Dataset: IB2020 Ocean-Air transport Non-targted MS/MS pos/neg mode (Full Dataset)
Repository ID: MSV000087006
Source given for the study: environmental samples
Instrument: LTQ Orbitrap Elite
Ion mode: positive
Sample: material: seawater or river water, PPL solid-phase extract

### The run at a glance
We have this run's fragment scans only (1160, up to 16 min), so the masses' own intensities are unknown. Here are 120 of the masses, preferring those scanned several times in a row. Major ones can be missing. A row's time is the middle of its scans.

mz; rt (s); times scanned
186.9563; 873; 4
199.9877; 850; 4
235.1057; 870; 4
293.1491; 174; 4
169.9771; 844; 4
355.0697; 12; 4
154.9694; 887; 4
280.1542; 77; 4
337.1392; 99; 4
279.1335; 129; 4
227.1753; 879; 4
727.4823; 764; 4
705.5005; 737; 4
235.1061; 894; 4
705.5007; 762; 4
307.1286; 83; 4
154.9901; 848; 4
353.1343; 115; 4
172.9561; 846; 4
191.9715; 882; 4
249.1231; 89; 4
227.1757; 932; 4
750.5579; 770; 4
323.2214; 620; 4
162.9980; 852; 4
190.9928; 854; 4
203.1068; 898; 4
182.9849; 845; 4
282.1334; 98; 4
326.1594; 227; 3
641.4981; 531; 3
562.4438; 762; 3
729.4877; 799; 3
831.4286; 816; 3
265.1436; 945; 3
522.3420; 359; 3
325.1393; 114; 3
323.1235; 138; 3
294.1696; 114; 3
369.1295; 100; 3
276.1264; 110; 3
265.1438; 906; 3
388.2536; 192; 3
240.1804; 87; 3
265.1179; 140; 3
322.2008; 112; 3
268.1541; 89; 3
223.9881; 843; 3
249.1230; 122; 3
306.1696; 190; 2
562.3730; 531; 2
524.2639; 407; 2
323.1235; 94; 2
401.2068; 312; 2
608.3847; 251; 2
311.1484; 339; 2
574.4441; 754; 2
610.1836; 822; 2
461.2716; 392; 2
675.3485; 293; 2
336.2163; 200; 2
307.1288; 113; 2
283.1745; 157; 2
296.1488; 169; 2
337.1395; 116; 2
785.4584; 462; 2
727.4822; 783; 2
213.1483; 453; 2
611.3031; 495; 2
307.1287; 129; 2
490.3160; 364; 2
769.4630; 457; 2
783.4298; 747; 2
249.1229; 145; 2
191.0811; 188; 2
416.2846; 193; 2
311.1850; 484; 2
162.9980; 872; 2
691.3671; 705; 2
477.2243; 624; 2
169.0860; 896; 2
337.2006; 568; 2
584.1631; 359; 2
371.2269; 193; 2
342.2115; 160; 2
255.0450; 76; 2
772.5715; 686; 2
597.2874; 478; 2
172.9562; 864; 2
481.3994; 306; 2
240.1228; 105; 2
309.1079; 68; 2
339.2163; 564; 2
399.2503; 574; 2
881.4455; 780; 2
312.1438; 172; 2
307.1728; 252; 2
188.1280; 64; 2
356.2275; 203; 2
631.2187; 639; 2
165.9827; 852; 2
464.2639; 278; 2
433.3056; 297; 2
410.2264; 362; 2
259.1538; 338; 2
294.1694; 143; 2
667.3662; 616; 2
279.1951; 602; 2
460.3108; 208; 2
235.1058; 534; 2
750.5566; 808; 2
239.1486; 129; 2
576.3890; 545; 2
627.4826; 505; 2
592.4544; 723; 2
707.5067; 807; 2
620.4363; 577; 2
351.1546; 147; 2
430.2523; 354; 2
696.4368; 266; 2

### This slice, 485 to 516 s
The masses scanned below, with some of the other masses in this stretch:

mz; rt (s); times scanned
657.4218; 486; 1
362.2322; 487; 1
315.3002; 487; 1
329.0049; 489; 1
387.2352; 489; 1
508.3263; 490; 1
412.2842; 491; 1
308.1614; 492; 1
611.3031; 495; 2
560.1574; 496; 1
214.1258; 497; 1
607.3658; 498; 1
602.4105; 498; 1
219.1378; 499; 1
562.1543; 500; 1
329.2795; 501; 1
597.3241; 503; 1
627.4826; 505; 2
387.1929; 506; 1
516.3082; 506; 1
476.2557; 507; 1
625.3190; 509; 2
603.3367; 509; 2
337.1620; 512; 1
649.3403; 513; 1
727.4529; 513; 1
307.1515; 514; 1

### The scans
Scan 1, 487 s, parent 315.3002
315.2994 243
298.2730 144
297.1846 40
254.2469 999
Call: C18H39N2O2+; most likely C18H38N2O2 as [M+H]+. No structure assigned.
Structure candidates for C18H38N2O2 [M+H]+, most likely first:
N-[2-(2-hydroxyethylamino)ethyl]tetradecanamide, CCCCCCCCCCCCCC(=O)NCCNCCO, p=18%
other, p=82%
Peak formulas, by exact mass:
m/z 315.2994 C18H39N2O2+ (precursor)
m/z 298.2730 C18H36NO2+ (loss of NH3)
m/z 254.2469 C16H32NO+ (loss of C2H7NO)

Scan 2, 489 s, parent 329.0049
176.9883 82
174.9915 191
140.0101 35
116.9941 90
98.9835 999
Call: Ion formula probably C9H19Cl3O4P+. What was isolated is the M+2 isotope of that ion.

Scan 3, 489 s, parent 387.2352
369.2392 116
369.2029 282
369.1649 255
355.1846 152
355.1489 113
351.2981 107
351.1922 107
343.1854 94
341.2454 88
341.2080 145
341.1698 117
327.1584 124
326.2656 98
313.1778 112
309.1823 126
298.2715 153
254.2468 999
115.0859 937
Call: Ion formula probably C18H36NaO7+. This ion alone may not settle the call.

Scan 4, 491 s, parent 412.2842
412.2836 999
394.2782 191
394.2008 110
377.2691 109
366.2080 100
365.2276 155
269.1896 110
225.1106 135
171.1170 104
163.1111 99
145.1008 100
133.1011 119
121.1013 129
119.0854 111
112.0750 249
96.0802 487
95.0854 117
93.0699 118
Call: C26H38NO3+; most likely C26H37NO3 as [M+H]+. No structure assigned.
Structure candidates for C26H37NO3 [M+H]+, most likely first:
Dysolenticin J, CC1(C)C(O)CCC2(C)C3CCC4(C)C(C5=CC(=O)NC5=O)CCC4(C)C3=CCC12, p=22%
other, p=78%
Peak formulas, by exact mass:
m/z 412.2836 C26H38NO3+ (precursor)
m/z 377.2691 C26H35NO+•
m/z 269.1896 C19H25O+
m/z 171.1170 C13H15+
m/z 163.1111 C11H15O+
m/z 145.1008 C11H13+
m/z 133.1011 C10H13+
m/z 121.1013 C9H13+
m/z 119.0854 C9H11+
m/z 112.0750 C6H10NO+
m/z 96.0802 C6H10N+
m/z 95.0854 C7H11+
m/z 93.0699 C7H9+

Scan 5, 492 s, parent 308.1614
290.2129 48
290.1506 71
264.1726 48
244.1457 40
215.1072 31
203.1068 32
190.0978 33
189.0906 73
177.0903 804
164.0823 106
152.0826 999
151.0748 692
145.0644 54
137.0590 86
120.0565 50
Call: Low-mass fragments fit 151.0748 C9H11O2+. Ranked ion formulas (unconfirmed): C13H27NO5P+, score 0.15.

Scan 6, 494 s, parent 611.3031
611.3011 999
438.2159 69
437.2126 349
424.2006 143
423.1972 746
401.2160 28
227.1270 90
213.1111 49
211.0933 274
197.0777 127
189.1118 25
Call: Ion formula probably C29H48NaO12+.
Peak formulas, by exact mass:
m/z 611.3011 C29H48NaO12+ (precursor)
m/z 437.2126 C21H34NaO8+
m/z 423.1972 C20H32NaO8+
m/z 227.1270 C12H19O4+
m/z 213.1111 C11H17O4+
m/z 211.0933 C9H16NaO4+
m/z 197.0777 C8H14NaO4+

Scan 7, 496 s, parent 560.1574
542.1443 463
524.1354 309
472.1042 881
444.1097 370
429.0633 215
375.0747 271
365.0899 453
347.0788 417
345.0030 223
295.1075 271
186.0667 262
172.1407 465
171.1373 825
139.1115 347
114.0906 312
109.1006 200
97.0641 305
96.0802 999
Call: Mass differences fit H2O to 542.1443, 2 H2O to 524.1354. Low-mass fragments fit 171.1373 C10H19O2+, 139.1115 C9H15O+, 114.0906 C6H12NO+, 109.1006 C8H13+, 97.0641 C6H9O+, 96.0802 C6H10N+. Ranked ion formulas (unconfirmed): C27H30NO10S+, score 0.20.

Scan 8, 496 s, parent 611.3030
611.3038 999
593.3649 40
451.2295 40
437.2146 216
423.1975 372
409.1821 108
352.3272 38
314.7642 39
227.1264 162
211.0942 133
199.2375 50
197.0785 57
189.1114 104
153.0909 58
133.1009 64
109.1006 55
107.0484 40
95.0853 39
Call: Ion formula probably C29H48NaO12+.
Peak formulas, by exact mass:
m/z 611.3038 C29H48NaO12+ (precursor)
m/z 437.2146 C23H33O8+
m/z 423.1975 C20H32NaO8+
m/z 409.1821 C19H30NaO8+
m/z 227.1264 C12H19O4+
m/z 189.1114 C9H17O4+
m/z 153.0909 C9H13O2+
m/z 133.1009 C10H13+
m/z 109.1006 C8H13+
m/z 107.0484 C7H7O+
m/z 95.0853 C7H11+

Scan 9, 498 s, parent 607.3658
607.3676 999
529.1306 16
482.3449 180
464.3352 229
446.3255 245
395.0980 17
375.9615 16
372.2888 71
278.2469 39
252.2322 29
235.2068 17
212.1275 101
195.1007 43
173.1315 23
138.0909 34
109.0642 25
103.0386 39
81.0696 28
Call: Low-mass fragments fit 173.1315 C13H17+, 138.0909 C8H12NO+, 109.0642 C7H9O+, 103.0386 C4H7O3+, 81.0696 C6H9+.

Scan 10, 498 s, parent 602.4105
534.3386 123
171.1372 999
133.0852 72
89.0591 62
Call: [M+NH4]+ of C28H56O12; best candidate, uncertain: CCCCCCCC(=O)OCCOCCOCCOCCOCCOCCOCCOCCOCCOCCO.
Structure candidates for C28H56O12 [M+NH4]+, most likely first:
CCCCCCCC(=O)OCCOCCOCCOCCOCCOCCOCCOCCOCCOCCO, p=56%
CCCCC(CC)C(=O)OCCOCCOCCOCCOCCOCCOCCOCCOCCOCCO, p=19%
other, p=25%
Peak formulas, by exact mass:
m/z 171.1372 C10H19O2+
m/z 133.0852 C6H13O3+
m/z 89.0591 C4H9O2+

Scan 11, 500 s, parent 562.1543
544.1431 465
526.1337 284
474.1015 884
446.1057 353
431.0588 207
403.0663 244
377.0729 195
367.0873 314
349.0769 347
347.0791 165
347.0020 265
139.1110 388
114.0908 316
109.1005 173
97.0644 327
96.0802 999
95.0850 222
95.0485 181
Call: Formula only (level 4): C26H18F3N9O3, [M+H]+.
Peak formulas, by exact mass:
m/z 544.1431 C26H17F3N9O2+ (loss of H2O)
m/z 526.1337 C26H15F3N9O+ (loss of 2 H2O)
m/z 446.1057 C21H11F3N9+
m/z 377.0729 C19H8F3N6+
m/z 367.0873 C20H13F2N2O3+
m/z 114.0908 C6H12NO+
m/z 109.1005 C8H13+
m/z 97.0644 C6H9O+
m/z 96.0802 C6H10N+
m/z 95.0850 C7H11+
m/z 95.0485 C6H7O+

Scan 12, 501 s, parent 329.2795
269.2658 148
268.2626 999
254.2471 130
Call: C18H37N2O3+; most likely C18H36N2O3 as [M+H]+. No structure assigned.
Peak formulas, by exact mass:
m/z 268.2626 C17H34NO+ (loss of CH3NO2)
m/z 254.2471 C16H32NO+ (loss of C2H5NO2)

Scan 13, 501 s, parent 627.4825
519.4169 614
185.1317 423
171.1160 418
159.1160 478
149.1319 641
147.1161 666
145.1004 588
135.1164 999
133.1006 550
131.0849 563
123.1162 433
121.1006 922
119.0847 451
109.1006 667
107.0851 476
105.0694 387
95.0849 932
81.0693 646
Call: C36H67O8+; most likely C36H66O8 as [M+H]+. No structure assigned.
Peak formulas, by exact mass:
m/z 185.1317 C14H17+
m/z 171.1160 C13H15+
m/z 159.1160 C12H15+
m/z 149.1319 C11H17+
m/z 147.1161 C11H15+
m/z 145.1004 C11H13+
m/z 135.1164 C10H15+
m/z 133.1006 C10H13+
m/z 131.0849 C10H11+
m/z 123.1162 C9H15+
m/z 121.1006 C9H13+
m/z 119.0847 C9H11+
m/z 109.1006 C8H13+
m/z 107.0851 C8H11+
m/z 105.0694 C8H9+
m/z 95.0849 C7H11+
m/z 81.0693 C6H9+

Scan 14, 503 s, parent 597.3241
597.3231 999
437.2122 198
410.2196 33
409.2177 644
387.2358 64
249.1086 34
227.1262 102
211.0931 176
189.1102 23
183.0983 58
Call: Ion formula probably C29H50NaO11+.
Peak formulas, by exact mass:
m/z 597.3231 C29H50NaO11+ (precursor)
m/z 437.2122 C21H34NaO8+
m/z 409.2177 C20H34NaO7+
m/z 387.2358 C20H35O7+
m/z 249.1086 C12H18NaO4+
m/z 227.1262 C12H19O4+
m/z 211.0931 C9H16NaO4+
m/z 183.0983 C8H16NaO3+

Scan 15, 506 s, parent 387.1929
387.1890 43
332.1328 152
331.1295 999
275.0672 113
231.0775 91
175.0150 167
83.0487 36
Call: Ion formula probably C21H27N2O5+. A better scan would help confirm this.

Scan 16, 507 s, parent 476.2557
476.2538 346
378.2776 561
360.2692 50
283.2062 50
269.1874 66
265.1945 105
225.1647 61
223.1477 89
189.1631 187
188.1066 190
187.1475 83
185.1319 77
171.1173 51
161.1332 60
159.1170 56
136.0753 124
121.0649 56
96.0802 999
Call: Mass differences fit H3PO4 to 378.2776. Low-mass fragments fit 136.0753 C8H10NO+, 96.0802 C6H10N+.

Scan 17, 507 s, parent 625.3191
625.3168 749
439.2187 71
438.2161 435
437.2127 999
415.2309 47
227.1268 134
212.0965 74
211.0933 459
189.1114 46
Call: Ion formula probably C30H50NaO12+.
Peak formulas, by exact mass:
m/z 625.3168 C30H50NaO12+ (precursor)
m/z 437.2127 C21H34NaO8+
m/z 415.2309 C21H35O8+
m/z 227.1268 C12H19O4+
m/z 211.0933 C9H16NaO4+
m/z 189.1114 C9H17O4+

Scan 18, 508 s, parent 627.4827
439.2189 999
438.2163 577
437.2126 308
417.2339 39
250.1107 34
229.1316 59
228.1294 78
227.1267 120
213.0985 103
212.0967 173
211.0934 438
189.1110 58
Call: Ion formula probably C36H67O8+. A better scan would help confirm this. Some main peaks are unassigned, so the spectrum may be mixed.

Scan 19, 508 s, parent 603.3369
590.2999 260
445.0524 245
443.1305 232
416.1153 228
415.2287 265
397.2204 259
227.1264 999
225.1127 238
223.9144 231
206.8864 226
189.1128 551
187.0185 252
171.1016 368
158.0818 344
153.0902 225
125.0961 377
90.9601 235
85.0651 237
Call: Ion formula probably C30H51O12+.

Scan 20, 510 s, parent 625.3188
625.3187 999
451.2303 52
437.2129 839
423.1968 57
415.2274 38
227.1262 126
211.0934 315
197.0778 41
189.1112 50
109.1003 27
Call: Ion formula probably C30H50NaO12+.
Peak formulas, by exact mass:
m/z 625.3187 C30H50NaO12+ (precursor)
m/z 451.2303 C24H35O8+
m/z 437.2129 C21H34NaO8+
m/z 423.1968 C20H32NaO8+
m/z 415.2274 C19H36NaO8+
m/z 227.1262 C12H19O4+
m/z 211.0934 C9H16NaO4+
m/z 197.0778 C8H14NaO4+
m/z 189.1112 C9H17O4+

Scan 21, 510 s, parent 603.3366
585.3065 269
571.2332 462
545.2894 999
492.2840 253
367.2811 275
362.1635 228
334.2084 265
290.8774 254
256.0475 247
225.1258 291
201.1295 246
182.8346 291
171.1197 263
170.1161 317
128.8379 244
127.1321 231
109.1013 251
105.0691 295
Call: Ion formula probably C30H51O12+. A better scan would help confirm this.

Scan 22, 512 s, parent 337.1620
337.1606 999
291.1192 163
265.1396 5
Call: Ion formula probably C16H26NaO6+. This ion alone may not settle the call.
Peak formulas, by exact mass:
m/z 337.1606 C16H26NaO6+ (precursor)
m/z 291.1192 C14H20NaO5+ (loss of C2H6O)

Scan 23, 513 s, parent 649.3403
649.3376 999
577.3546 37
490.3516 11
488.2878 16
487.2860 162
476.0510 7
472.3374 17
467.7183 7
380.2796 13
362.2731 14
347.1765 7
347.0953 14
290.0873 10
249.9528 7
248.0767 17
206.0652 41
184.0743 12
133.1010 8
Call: Ion formula probably C29H54NaO14+.
Peak formulas, by exact mass:
m/z 649.3376 C29H54NaO14+ (precursor)
m/z 487.2860 C23H44NaO9+
m/z 347.0953 C14H19O10+
m/z 133.1010 C10H13+

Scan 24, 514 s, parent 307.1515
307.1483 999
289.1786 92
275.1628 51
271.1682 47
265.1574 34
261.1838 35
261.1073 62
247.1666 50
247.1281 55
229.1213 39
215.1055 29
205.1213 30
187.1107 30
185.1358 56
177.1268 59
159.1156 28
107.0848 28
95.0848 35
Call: Ion formula probably C15H24NaO5+.
Structure candidates for C15H24O5 [M+Na]+, most likely first:
Dihydroartemisinin, CC1CCC2C(C)C(O)OC3OC4(C)CCC1C32OO4, p=10%
CC1CCC2C(C)(CO)OC3OC4(C)CCC1C32OO4, p=5%
CC(=O)OC1CCC(C)(C)C23CCC(C)(OO2)OC13C, p=4%
other, p=81%
Peak formulas, by exact mass:
m/z 307.1483 C15H24NaO5+ (precursor)
m/z 229.1213 C15H17O2+
m/z 215.1055 C14H15O2+
m/z 205.1213 C13H17O2+
m/z 187.1107 C13H15O+
m/z 177.1268 C12H17O+
m/z 159.1156 C12H15+
m/z 107.0848 C8H11+
m/z 95.0848 C7H11+

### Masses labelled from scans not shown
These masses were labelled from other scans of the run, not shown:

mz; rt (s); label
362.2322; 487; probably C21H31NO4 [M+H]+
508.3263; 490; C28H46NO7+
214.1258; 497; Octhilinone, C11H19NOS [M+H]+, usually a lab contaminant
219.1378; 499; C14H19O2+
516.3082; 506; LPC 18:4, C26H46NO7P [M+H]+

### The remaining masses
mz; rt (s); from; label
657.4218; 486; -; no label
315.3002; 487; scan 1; probably C18H38N2O2 [M+H]+
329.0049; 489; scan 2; perhaps an isotope peak of C9H19Cl3O4P+
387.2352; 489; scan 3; tentatively C18H36NaO7+
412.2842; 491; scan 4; probably C26H37NO3 [M+H]+
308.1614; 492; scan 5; no label
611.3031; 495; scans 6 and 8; tentatively C29H48NaO12+
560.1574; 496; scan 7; no label
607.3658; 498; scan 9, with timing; probably [M+Na]+ of the molecule that gives 602.4105 (tentatively CCCCCCCC(=O)OCCOCCOCCOCCOCCOCCOCCOCCOCCOCCO), usually a lab contaminant
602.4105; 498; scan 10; tentatively CCCCCCCC(=O)OCCOCCOCCOCCOCCOCCOCCOCCOCCOCCO, C28H56O12 [M+NH4]+, usually a lab contaminant
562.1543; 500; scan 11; probably C26H18F3N9O3 [M+H]+
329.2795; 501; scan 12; probably C18H36N2O3 [M+H]+
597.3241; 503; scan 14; tentatively C29H50NaO11+
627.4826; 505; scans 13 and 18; probably C36H66O8 [M+H]+
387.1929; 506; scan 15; tentatively C21H27N2O5+
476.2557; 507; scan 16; no label
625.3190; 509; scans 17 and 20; tentatively C30H50NaO12+
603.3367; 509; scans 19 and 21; tentatively C30H51O12+
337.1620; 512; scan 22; tentatively C16H26NaO6+
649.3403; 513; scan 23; tentatively C29H54NaO14+
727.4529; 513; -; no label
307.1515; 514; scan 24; tentatively C15H24NaO5+

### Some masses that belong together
- At 498 s, 2 masses probably come from one molecule, tentatively CCCCCCCC(=O)OCCOCCOCCOCCOCCOCCOCCOCCOCCOCCO (C28H56O12), usually a lab contaminant: 602.4105 [M+NH4]+ and 607.3658 [M+Na]+.